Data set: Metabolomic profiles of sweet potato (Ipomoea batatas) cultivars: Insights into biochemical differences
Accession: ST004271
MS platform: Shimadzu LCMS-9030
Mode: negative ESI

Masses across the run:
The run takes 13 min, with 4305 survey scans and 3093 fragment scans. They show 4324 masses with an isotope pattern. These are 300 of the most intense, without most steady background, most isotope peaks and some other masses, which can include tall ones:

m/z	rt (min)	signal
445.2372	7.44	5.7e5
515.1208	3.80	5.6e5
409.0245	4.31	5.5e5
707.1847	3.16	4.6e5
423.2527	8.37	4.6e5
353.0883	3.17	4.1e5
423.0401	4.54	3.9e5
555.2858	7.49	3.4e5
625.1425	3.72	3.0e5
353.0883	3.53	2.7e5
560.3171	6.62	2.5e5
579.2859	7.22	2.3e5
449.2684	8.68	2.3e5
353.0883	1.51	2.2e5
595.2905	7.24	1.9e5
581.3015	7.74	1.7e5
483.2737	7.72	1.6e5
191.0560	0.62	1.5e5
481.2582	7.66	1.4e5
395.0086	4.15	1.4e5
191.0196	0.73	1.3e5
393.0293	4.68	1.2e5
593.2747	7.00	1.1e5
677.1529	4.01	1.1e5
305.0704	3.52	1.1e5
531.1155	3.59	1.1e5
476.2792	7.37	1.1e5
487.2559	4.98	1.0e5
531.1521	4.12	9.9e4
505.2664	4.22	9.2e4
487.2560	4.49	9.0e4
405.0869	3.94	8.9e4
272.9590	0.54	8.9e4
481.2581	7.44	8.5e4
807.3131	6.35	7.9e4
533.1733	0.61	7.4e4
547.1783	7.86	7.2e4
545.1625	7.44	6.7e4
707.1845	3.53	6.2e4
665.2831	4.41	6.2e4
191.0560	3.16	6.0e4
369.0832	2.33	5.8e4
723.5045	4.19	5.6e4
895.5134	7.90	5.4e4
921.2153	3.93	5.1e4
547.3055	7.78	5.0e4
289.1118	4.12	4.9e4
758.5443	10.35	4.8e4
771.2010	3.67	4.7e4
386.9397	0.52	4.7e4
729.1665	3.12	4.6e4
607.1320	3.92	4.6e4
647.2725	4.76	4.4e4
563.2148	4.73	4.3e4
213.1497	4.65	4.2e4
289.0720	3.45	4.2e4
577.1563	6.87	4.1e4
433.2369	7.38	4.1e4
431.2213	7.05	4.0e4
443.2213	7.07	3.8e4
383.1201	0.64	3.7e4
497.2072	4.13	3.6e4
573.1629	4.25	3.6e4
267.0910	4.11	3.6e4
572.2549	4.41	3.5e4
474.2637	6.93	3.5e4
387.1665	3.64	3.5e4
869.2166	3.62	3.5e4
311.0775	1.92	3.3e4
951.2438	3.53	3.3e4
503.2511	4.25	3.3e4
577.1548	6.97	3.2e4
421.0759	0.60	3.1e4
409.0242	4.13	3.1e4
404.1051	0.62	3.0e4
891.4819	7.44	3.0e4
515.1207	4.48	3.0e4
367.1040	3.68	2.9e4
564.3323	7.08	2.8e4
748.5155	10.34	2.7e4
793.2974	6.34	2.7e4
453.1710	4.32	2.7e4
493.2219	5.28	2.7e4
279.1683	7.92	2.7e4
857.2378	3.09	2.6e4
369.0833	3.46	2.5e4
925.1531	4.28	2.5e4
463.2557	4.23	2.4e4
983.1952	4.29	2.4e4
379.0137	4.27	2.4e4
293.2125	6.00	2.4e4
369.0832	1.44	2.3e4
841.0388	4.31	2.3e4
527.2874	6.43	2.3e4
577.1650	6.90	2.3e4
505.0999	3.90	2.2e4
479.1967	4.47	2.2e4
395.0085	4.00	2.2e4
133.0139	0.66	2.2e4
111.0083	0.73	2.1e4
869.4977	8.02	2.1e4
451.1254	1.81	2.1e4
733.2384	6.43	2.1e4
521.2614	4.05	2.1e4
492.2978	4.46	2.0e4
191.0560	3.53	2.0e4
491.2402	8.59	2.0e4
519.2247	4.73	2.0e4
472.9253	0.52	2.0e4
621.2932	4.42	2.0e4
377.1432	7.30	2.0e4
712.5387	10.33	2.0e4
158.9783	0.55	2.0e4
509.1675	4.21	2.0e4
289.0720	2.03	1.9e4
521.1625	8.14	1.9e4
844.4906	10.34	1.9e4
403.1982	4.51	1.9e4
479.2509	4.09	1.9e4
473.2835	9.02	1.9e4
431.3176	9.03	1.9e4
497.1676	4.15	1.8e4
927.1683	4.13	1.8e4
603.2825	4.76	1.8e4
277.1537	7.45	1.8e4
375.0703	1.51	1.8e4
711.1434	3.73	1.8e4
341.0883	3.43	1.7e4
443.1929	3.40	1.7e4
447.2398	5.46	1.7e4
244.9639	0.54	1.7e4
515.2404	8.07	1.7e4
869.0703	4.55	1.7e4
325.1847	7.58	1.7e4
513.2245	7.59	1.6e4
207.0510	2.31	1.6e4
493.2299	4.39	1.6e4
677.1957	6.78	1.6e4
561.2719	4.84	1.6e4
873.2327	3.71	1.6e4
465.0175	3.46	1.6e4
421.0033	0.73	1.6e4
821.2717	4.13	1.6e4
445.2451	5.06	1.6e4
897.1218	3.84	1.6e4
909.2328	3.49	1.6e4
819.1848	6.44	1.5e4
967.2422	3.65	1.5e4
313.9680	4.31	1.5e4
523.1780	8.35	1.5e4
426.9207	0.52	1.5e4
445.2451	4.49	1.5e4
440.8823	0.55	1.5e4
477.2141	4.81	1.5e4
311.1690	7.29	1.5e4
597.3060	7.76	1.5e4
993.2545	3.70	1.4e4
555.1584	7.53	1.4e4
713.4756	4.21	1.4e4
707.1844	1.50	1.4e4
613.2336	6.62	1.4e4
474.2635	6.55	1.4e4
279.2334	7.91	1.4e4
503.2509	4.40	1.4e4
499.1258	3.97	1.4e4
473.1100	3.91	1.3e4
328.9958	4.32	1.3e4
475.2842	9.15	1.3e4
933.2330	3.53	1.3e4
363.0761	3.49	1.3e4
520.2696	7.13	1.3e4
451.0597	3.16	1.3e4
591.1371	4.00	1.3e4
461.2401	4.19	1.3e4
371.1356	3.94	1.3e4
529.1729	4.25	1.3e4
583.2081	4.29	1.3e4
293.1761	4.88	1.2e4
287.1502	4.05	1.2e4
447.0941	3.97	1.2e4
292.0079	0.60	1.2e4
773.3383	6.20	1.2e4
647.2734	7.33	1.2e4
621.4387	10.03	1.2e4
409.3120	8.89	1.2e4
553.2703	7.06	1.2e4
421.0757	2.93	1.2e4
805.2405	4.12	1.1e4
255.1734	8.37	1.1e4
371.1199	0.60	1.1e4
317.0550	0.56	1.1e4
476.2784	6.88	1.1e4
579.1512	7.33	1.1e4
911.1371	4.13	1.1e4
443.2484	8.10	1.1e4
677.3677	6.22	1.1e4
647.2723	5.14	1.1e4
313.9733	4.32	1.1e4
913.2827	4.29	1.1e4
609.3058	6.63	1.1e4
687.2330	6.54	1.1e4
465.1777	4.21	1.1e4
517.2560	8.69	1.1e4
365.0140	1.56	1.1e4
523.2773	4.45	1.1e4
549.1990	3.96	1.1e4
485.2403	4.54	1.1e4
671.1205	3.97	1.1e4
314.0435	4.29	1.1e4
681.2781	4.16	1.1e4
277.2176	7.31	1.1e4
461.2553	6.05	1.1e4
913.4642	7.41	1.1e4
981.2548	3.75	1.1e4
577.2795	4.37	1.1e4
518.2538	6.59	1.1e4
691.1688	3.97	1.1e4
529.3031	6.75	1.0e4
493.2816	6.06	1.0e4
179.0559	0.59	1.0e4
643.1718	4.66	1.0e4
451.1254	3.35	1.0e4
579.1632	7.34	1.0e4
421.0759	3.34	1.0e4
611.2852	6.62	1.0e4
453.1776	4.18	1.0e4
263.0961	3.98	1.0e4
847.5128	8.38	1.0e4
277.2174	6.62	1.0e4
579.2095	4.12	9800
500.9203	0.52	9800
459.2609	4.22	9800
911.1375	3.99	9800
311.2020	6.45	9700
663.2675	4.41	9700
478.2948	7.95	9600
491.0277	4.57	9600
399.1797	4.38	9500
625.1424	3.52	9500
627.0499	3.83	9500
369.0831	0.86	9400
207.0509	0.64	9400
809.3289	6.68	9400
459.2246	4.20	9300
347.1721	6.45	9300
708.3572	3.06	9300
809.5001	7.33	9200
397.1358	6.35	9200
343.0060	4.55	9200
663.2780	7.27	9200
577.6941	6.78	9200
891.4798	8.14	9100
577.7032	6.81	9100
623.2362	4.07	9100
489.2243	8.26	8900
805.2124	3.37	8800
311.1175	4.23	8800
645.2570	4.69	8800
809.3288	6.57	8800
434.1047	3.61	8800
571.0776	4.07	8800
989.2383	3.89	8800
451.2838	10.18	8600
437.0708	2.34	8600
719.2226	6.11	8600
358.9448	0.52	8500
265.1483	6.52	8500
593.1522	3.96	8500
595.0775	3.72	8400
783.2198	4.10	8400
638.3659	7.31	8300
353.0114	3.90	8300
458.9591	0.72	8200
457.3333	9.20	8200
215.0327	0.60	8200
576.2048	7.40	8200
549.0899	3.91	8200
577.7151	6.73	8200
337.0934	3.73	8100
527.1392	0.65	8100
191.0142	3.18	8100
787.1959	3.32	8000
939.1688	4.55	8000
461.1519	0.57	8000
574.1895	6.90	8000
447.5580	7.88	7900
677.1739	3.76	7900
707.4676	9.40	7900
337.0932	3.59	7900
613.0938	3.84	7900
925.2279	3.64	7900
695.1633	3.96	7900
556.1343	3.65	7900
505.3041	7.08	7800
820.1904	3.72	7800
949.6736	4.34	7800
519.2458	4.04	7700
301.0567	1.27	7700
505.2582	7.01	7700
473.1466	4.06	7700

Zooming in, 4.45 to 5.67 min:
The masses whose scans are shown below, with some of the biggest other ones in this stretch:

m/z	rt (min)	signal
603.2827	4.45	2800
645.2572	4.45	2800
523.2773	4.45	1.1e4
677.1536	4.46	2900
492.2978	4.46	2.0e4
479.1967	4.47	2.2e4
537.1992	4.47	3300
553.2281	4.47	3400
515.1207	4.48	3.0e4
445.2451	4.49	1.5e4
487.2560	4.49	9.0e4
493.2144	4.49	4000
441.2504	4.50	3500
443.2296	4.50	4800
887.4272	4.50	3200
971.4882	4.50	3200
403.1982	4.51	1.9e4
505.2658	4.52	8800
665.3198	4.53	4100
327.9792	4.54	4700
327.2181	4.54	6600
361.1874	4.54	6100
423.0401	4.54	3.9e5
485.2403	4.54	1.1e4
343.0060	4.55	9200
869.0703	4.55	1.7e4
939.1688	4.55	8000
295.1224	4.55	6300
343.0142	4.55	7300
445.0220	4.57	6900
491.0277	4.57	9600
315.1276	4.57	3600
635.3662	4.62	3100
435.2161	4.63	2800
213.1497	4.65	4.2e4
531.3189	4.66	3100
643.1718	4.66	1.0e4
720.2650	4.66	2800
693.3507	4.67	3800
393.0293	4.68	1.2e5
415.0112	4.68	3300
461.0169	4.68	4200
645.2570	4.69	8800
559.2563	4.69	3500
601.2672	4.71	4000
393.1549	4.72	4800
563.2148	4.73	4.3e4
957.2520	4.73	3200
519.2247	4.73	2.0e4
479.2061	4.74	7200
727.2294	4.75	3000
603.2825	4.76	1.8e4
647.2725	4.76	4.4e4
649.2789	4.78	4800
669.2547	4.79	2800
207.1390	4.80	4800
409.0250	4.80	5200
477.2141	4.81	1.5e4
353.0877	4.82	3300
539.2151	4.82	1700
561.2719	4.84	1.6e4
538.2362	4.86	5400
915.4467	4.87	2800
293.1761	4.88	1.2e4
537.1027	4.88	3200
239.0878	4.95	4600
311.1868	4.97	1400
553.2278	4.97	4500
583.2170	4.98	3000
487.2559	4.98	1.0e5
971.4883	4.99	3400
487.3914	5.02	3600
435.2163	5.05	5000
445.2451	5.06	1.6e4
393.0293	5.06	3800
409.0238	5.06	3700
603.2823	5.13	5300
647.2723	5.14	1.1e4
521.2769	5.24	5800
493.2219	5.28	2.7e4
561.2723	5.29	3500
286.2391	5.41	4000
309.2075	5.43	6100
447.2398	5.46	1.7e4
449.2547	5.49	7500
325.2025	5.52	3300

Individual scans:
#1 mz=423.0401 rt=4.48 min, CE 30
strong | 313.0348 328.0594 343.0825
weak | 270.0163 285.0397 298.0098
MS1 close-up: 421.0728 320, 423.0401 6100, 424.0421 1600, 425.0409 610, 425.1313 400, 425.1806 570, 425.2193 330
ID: Ion formula C18H15O10S-; adduct and structure open. (p = 0.99). Class: Flavonoids.
Peaks:
  313.0348 C16H9O7-
  328.0594 C17H12O7-•
  343.0825 C18H15O7- loss of SO3

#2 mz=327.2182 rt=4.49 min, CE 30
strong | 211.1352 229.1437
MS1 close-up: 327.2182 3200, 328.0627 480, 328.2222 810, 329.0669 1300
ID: Likely the lipid FA 18:2;O3 (C18H32O5, [M-H]-). (p = 0.72).
Peaks:
  229.1437 C12H21O4- loss of C6H10O

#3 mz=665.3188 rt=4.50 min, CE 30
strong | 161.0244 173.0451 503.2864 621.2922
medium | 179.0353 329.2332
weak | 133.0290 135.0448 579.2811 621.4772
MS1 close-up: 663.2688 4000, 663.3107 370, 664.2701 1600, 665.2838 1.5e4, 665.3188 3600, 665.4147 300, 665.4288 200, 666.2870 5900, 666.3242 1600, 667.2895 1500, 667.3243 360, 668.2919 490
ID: Ion formula C34H49O13-; adduct and structure open. (p = 0.94).
Peaks:
  161.0244 C9H5O3-
  173.0451 C7H9O5-
  179.0353 C9H7O4-
  329.2332 C18H33O5-
  503.2864 C25H43O10-
  621.2922 C32H45O12- loss of C2H4O

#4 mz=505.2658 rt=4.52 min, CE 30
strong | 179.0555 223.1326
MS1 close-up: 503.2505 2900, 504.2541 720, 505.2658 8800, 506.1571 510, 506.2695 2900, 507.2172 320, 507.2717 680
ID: Ion formula probably C24H41O11-. A better scan would help confirm this. (p = 0.75).
Peaks:
  179.0555 C6H11O6-
  223.1326 C13H19O3-

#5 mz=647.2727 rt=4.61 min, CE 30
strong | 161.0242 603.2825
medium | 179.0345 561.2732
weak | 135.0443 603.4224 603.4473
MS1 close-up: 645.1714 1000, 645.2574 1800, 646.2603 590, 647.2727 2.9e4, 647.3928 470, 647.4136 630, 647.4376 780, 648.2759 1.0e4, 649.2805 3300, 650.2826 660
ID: Likely formula C33H44O13 ([M-H]-, ion C33H43O13-). (p = 0.97).
Peaks:
  161.0242 C9H5O3-
  179.0345 C9H7O4-
  603.2825 C32H43O11- loss of CO2

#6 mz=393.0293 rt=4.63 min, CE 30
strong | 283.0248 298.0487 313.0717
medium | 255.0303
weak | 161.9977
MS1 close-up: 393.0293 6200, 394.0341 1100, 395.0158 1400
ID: Likely formula C17H14O9S ([M-H]-, ion C17H13O9S-). (p = 0.99).
Peaks:
  298.0487 C16H10O6-•
  313.0717 C17H13O6- loss of SO3

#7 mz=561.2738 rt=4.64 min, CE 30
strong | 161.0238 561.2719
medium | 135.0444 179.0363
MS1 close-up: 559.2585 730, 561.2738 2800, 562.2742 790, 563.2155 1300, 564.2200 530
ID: Likely formula C30H42O10 ([M-H]-, ion C30H41O10-). (p = 0.92). Class: Prenol lipids.
Peaks:
  135.0444 C8H7O2-
  161.0238 C9H5O3-
  561.2719 precursor

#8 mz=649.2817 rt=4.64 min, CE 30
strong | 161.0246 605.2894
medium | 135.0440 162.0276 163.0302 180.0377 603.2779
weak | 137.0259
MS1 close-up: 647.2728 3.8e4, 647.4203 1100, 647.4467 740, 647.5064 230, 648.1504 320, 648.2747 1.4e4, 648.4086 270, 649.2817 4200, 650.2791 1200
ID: Ion formula probably C33H43O13-. What was isolated is the M+2 isotope of that ion.

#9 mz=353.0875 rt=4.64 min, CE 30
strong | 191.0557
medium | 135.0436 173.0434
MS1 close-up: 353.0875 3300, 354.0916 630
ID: Chlorogenic Acid, O=C(C=Cc1ccc(O)c(O)c1)OC1CC(O)(C(=O)O)CC(O)C1O or a close isomer (C16H18O9, [M-H]-). (p = 0.97). Class: Organooxygen compounds.
Possible structures for C16H18O9 [M-H]- (probability):
  0.44 Chlorogenic Acid, O=C(C=Cc1ccc(O)c(O)c1)OC1CC(O)(C(=O)O)CC(O)C1O
  0.56 something else
Peaks:
  191.0557 C7H11O6-

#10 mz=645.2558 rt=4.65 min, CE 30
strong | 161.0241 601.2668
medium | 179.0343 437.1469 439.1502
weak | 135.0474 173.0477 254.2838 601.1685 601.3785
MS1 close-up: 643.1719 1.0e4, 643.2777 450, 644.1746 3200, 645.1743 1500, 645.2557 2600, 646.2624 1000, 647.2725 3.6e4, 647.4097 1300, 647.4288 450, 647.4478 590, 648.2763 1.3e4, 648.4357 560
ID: Ion formula probably C33H41O13-. (p = 0.67).
Peaks:
  161.0241 C9H5O3-
  179.0343 C9H7O4-
  601.2668 C32H41O11- loss of CO2

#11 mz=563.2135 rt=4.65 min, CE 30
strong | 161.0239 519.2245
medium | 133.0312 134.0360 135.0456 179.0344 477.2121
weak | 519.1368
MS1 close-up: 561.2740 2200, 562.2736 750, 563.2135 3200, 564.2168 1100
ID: Likely formula C28H36O12 ([M-H]-, ion C28H35O12-). (p = 0.99).
Peaks:
  135.0456 C8H7O2-
  161.0239 C9H5O3-
  179.0344 C9H7O4-
  477.2121 C25H33O9- loss of C3H2O3
  519.2245 C27H35O10- loss of CO2

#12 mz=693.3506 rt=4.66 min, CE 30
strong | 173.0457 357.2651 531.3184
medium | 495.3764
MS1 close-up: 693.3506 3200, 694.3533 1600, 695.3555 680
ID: Ion formula probably C36H53O13-. (p = 0.83).
Peaks:
  173.0457 C7H9O5-
  357.2651 C20H37O5-
  531.3184 C27H47O10-

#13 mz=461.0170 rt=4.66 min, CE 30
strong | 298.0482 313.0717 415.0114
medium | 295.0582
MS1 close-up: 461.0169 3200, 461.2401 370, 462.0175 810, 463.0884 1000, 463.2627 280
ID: Appears at about the same time as scan 6, and the two masses fit one molecule, C17H14O9S, as [M-H]- there and [M-H+HCOONa]- here. The ion is then C18H14NaO11S-.
Peaks:
  295.0582 C15H12NaO5-
  298.0482 C16H10O6-•
  313.0717 C17H13O6-
  415.0114 C17H12NaO9S- loss of CH2O2

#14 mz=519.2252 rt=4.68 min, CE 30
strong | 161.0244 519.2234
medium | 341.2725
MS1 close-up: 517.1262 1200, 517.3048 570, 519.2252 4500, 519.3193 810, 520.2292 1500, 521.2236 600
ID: Appears at about the same time as scan 11, whose fragments include this mass, so it may be a piece broken off in the ion source. Going by this scan only: Ion formula probably C27H35O10-. A better scan would help confirm this. (p = 0.71).
Peaks:
  161.0244 C9H5O3-
  519.2234 precursor

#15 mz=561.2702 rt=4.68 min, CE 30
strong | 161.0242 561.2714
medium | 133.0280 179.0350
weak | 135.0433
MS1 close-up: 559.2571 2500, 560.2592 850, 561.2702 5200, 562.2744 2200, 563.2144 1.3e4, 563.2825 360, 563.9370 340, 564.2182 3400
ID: Likely formula C30H42O10 ([M-H]-, ion C30H41O10-). (p = 0.92). Class: Prenol lipids.
Peaks:
  161.0242 C9H5O3-
  179.0350 C9H7O4-
  561.2714 precursor

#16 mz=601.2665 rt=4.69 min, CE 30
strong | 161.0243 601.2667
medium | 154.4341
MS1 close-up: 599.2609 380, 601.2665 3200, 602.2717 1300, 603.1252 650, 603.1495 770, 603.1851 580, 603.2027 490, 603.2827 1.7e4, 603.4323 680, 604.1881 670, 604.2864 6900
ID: Ion formula probably C32H41O11-. This ion alone may not settle the call. (p = 0.78).
Peaks:
  161.0243 C9H5O3-
  601.2667 precursor

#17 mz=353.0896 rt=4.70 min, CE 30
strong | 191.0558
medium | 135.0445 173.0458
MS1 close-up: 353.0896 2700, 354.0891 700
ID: Chlorogenic Acid, O=C(C=Cc1ccc(O)c(O)c1)OC1CC(O)(C(=O)O)CC(O)C1O or a close isomer (C16H18O9, [M-H]-). (p = 0.97). Class: Organooxygen compounds.
Possible structures for C16H18O9 [M-H]- (probability):
  0.44 Chlorogenic Acid, O=C(C=Cc1ccc(O)c(O)c1)OC1CC(O)(C(=O)O)CC(O)C1O
  0.56 something else
Peaks:
  135.0445 C8H7O2-
  173.0458 C7H9O5-
  191.0558 C7H11O6-

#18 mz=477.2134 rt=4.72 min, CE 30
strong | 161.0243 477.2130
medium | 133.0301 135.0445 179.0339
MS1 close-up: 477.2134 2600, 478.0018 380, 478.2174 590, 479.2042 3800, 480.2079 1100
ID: Likely formula C25H34O9 ([M-H]-, ion C25H33O9-). (p = 0.99).
Peaks:
  133.0301 C8H5O2-
  135.0445 C8H7O2-
  161.0243 C9H5O3-
  179.0339 C9H7O4-
  477.2130 precursor

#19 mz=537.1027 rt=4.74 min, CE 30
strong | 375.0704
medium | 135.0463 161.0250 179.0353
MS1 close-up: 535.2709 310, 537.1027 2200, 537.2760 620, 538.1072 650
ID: [M+Na-2H]- of C25H24O12, probably 3,4-di-O-caffeoylquinic acid, O=C(C=Cc1ccc(O)c(O)c1)OC1CC(O)(C(=O)O)CC(O)C1OC(=O)C=Cc1ccc(O)c(O)c1. (p = 0.73). Class: Organooxygen compounds. This ion alone may not settle the call.
Peaks:
  161.0250 C9H5O3-
  179.0353 C9H7O4- caffeate

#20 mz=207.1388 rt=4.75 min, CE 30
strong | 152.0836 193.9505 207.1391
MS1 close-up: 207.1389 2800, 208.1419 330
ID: Ion formula probably C13H19O2-. A better scan would help confirm this. (p = 0.80).
Peaks:
  152.0836 C9H12O2-•
  207.1391 precursor

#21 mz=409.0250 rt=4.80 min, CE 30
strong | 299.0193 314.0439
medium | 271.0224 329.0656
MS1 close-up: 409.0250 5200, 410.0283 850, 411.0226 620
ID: Likely formula C17H14O10S ([M-H]-, ion C17H13O10S-). (p = 0.99). Class: Flavonoids.
Peaks:
  314.0439 C16H10O7-•
  329.0656 C17H13O7- loss of SO3

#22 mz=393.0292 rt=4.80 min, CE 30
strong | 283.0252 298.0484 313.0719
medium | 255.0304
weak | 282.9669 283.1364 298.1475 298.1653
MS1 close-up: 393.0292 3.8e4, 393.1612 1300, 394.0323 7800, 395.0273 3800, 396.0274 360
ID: Likely formula C17H14O9S ([M-H]-, ion C17H13O9S-). (p = 0.99).
Peaks:
  298.0484 C16H10O6-•
  313.0719 C17H13O6- loss of SO3

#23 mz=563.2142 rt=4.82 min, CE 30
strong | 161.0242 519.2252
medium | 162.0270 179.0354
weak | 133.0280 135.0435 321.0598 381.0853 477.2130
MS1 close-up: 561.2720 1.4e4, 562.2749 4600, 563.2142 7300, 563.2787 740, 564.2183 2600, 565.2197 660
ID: Likely formula C28H36O12 ([M-H]-, ion C28H35O12-). (p = 0.99).
Peaks:
  161.0242 C9H5O3-
  179.0354 C9H7O4-

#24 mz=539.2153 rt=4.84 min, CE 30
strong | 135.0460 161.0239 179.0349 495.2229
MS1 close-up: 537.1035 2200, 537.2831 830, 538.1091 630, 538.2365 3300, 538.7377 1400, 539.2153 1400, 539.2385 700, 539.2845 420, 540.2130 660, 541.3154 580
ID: Likely formula C26H36O12 ([M-H]-, ion C26H35O12-). (p = 0.98).
Peaks:
  161.0239 C9H5O3-
  179.0349 C9H7O4-
  495.2229 C25H35O10- loss of CO2

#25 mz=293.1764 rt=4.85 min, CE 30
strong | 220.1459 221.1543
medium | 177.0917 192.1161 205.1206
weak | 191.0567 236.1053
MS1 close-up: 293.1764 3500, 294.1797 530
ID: Level 2: 3-(3,5-Di-tert-butyl-1-hydroxy-4-oxocyclohexa-2,5-dien-1-yl)propanoic acid | C17H26O4 | [M-H]- | CC(C)(C)C1=CC(O)(CCC(=O)O)C=C(C(C)(C)C)C1=O.
Peaks:
  177.0917 C11H13O2-
  192.1161 C12H16O2-•
  220.1459 C14H20O2-•
  221.1543 C14H21O2- loss of C3H4O2

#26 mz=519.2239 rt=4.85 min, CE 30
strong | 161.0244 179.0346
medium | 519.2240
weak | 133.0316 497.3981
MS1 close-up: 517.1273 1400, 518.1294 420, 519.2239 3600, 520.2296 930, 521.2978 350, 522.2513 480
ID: This mass peaks at the same time as that of scan 11, which has this ion among its fragments, so it may be a piece broken off in the ion source. Going by this scan only: Ion formula probably C27H35O10-. (p = 0.73).
Peaks:
  161.0244 C9H5O3-
  179.0346 C9H7O4-
  519.2240 precursor

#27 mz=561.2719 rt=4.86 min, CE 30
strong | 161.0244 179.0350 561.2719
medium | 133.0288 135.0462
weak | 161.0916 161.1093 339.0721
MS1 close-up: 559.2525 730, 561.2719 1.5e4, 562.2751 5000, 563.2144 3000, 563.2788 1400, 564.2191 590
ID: Likely formula C30H42O10 ([M-H]-, ion C30H41O10-). (p = 0.92). Class: Prenol lipids.
Peaks:
  133.0288 C8H5O2-
  161.0244 C9H5O3-
  179.0350 C9H7O4-
  561.2719 precursor

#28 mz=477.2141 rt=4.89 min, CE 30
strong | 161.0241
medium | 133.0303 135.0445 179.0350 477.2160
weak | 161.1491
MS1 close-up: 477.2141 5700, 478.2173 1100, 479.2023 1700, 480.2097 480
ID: Likely formula C25H34O9 ([M-H]-, ion C25H33O9-). (p = 0.99).
Peaks:
  135.0445 C8H7O2-
  161.0241 C9H5O3-
  179.0350 C9H7O4-
  477.2160 precursor

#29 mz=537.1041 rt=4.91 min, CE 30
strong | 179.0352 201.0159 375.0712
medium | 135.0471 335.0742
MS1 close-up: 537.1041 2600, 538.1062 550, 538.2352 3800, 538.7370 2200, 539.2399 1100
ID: Tentatively 3,4-di-O-caffeoylquinic acid, O=C(C=Cc1ccc(O)c(O)c1)OC1CC(O)(C(=O)O)CC(O)C1OC(=O)C=Cc1ccc(O)c(O)c1 (C25H24O12, [M+Na-2H]-). (p = 0.70). Class: Organooxygen compounds. This ion alone may not settle the call.
Peaks:
  179.0352 C9H7O4-
  201.0159 C9H6NaO4-
  335.0742 C14H16NaO8-
  375.0712 C18H15O9-

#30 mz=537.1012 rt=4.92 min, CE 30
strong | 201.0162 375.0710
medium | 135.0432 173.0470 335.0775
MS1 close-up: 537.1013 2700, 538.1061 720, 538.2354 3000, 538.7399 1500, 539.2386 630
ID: Tentatively 3,4-di-O-caffeoylquinic acid, O=C(C=Cc1ccc(O)c(O)c1)OC1CC(O)(C(=O)O)CC(O)C1OC(=O)C=Cc1ccc(O)c(O)c1 (C25H24O12, [M+Na-2H]-). This ion alone may not settle the call. (p = 0.66).
Peaks:
  135.0432 C6H8NaO2-
  201.0162 C9H6NaO4-
  335.0775 C16H15O8-
  375.0710 C18H15O9-

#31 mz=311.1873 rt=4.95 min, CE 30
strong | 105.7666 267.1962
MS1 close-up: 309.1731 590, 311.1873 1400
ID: Ion formula probably C17H27O5-. This ion alone may not settle the call. (p = 0.86).
Peaks:
  267.1962 C16H27O3- loss of CO2

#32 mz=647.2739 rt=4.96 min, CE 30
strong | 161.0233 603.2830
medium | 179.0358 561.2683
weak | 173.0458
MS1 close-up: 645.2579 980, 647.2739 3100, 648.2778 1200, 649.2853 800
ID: Ion formula C33H43O13-; adduct and structure open.

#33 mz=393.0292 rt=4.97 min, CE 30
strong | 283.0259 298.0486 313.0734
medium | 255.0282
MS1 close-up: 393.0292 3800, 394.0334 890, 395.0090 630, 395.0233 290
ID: Likely formula C17H14O9S ([M-H]-, ion C17H13O9S-).

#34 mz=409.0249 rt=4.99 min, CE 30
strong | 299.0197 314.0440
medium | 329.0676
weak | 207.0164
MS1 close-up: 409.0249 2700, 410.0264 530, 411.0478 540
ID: Likely formula C17H14O10S ([M-H]-, ion C17H13O10S-).

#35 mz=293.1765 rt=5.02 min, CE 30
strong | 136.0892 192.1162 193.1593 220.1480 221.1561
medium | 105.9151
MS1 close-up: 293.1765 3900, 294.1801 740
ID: Tentatively CC(C)(C)C1=CC(O)(CCC(=O)O)C=C(C(C)(C)C)C1=O (C17H26O4, [M-H]-). (p = 0.62). Class: Prenol lipids.
Possible structures for C17H26O4 [M-H]- (probability):
  0.62 CC(C)(C)C1=CC(O)(CCC(=O)O)C=C(C(C)(C)C)C1=O
  0.07 2-(3,5-ditert-butyl-4-hydroxyphenoxy)propanoic acid, CC(Oc1cc(C(C)(C)C)c(O)c(C(C)(C)C)c1)C(=O)O
  0.31 something else
Peaks:
  136.0892 C9H12O-•
  192.1162 C12H16O2-•
  193.1593 C13H21O-

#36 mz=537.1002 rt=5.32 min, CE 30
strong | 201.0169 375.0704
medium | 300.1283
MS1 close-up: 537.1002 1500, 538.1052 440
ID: Tentatively 3,4-di-O-caffeoylquinic acid, O=C(C=Cc1ccc(O)c(O)c1)OC1CC(O)(C(=O)O)CC(O)C1OC(=O)C=Cc1ccc(O)c(O)c1 (C25H24O12, [M+Na-2H]-). This ion alone may not settle the call. (p = 0.57).
Peaks:
  201.0169 C9H6NaO4-

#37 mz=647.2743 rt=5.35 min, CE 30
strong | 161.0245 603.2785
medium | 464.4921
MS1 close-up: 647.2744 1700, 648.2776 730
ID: Likely formula C33H44O13 ([M-H]-, ion C33H43O13-). A better scan would help confirm this. (p = 0.91).
Peaks:
  161.0245 C9H5O3-
  603.2785 C32H43O11- loss of CO2

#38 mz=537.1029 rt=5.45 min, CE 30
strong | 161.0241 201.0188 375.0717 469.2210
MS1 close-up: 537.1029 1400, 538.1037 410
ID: Ion formula C25H22NaO12-; adduct and structure open. (p = 0.96). Class: Organooxygen compounds. This ion alone may not settle the call.
Peaks:
  161.0241 C9H5O3-
  375.0717 C18H15O9-

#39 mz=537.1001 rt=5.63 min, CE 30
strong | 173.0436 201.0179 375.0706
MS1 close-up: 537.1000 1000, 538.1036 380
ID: Tentatively 3,4-di-O-caffeoylquinic acid, O=C(C=Cc1ccc(O)c(O)c1)OC1CC(O)(C(=O)O)CC(O)C1OC(=O)C=Cc1ccc(O)c(O)c1 (C25H24O12, [M+Na-2H]-). This ion alone may not settle the call. (p = 0.62).
Peaks:
  173.0436 C5H10NaO5-

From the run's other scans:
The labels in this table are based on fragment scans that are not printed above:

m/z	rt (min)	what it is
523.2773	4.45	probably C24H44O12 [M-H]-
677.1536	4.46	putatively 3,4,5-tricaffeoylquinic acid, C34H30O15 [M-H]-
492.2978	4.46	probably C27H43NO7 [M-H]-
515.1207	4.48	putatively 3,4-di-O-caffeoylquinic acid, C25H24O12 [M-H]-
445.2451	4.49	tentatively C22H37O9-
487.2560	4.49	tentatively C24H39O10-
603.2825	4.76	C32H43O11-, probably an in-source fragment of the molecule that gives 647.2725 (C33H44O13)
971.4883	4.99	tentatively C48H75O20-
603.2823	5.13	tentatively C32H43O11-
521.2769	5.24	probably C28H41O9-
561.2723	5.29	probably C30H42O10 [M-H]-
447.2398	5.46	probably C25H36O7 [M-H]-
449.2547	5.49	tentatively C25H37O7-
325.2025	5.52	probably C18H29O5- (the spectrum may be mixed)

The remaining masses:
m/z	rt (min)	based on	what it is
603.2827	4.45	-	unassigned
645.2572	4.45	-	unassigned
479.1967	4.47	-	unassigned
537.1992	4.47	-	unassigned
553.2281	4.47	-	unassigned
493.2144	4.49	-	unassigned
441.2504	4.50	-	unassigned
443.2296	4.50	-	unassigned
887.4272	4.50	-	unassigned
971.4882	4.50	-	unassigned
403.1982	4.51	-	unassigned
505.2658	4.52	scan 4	tentatively C24H41O11-
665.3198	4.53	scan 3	C34H49O13-
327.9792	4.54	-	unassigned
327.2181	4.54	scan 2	likely FA 18:2;O3, C18H32O5 [M-H]-
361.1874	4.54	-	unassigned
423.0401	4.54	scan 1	C18H15O10S-, which with 445.0220, 491.0277 and 869.0703 fits [M-H]- of C18H16O10S
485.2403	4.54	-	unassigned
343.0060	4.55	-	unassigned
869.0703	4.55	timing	probably [2M+Na-2H]- of the molecule that gives 423.0401 (C18H16O10S)
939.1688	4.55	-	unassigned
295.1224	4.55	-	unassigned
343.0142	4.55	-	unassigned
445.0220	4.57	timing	probably [M+Na-2H]- of the molecule that gives 423.0401 (C18H16O10S)
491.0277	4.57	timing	probably [M-H+HCOONa]- of the molecule that gives 423.0401 (C18H16O10S)
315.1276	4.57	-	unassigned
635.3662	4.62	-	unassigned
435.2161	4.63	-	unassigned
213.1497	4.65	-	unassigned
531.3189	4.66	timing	probably an in-source fragment of the molecule that gives 693.3507 (tentatively C36H53O13-)
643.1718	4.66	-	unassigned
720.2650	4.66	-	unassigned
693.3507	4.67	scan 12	tentatively C36H53O13-
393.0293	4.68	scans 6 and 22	probably C17H14O9S [M-H]-
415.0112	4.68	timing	probably [M+Na-2H]- of the molecule that gives 393.0293 (C17H14O9S)
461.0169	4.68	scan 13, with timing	probably [M-H+HCOONa]- of the molecule that gives 393.0293 (C17H14O9S)
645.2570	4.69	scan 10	tentatively C33H41O13-
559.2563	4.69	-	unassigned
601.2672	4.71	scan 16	tentatively C32H41O11-
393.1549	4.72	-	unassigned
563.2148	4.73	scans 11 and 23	probably C28H36O12 [M-H]-
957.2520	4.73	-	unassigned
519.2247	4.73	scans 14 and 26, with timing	C27H35O10-, probably an in-source fragment of the molecule that gives 563.2148 (C28H36O12)
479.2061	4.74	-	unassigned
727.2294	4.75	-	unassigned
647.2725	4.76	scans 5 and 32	probably C33H44O13 [M-H]-
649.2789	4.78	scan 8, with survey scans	probably an isotope peak of 647.2725
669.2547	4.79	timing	probably [M+Na-2H]- of the molecule that gives 647.2725 (C33H44O13)
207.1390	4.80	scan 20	tentatively C13H19O2-
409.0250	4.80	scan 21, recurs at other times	probably C17H14O10S [M-H]- (perhaps background, or a peak's tail)
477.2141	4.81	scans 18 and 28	probably C25H34O9 [M-H]-
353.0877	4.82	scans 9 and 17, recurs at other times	Chlorogenic Acid or an isomer, C16H18O9 [M-H]- (perhaps background, or a peak's tail)
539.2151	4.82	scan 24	probably C26H36O12 [M-H]-
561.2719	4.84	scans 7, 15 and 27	probably C30H42O10 [M-H]-
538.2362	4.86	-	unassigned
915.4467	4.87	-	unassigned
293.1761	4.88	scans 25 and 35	putatively 3-(3,5-Di-tert-butyl-1-hydroxy-4-oxocyclohexa-2,5-dien-1-yl)propanoic acid, C17H26O4 [M-H]-, usually a lab contaminant
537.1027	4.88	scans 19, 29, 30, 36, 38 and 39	likely 3,4-di-O-caffeoylquinic acid, C25H24O12 [M+Na-2H]-
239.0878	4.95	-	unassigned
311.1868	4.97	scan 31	tentatively C17H27O5-
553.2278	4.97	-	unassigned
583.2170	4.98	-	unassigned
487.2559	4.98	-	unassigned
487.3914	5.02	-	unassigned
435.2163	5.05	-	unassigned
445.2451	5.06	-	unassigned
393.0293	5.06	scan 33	probably C17H14O9S [M-H]-
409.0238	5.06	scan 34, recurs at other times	probably C17H14O10S [M-H]- (perhaps background, or a peak's tail)
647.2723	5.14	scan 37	probably C33H44O13 [M-H]-
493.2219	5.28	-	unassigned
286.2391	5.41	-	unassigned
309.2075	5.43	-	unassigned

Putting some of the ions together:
- At 4.54 min, 4 masses probably come from one molecule, C18H16O10S: 423.0401 [M-H]-, 445.0220 [M+Na-2H]-, 491.0277 [M-H+HCOONa]- and 869.0703 [2M+Na-2H]-.
- At 4.68 min, 3 masses probably come from one molecule, C17H14O9S: 393.0293 [M-H]-, 415.0112 [M+Na-2H]- and 461.0169 [M-H+HCOONa]-.
- At 4.73 min, 2 masses probably come from one molecule, C28H36O12: 563.2148 [M-H]- and 519.2247 fragment.
- At 4.76 min, 3 masses probably come from one molecule, C33H44O13: 647.2725 [M-H]-, 669.2547 [M+Na-2H]- and 603.2825 fragment.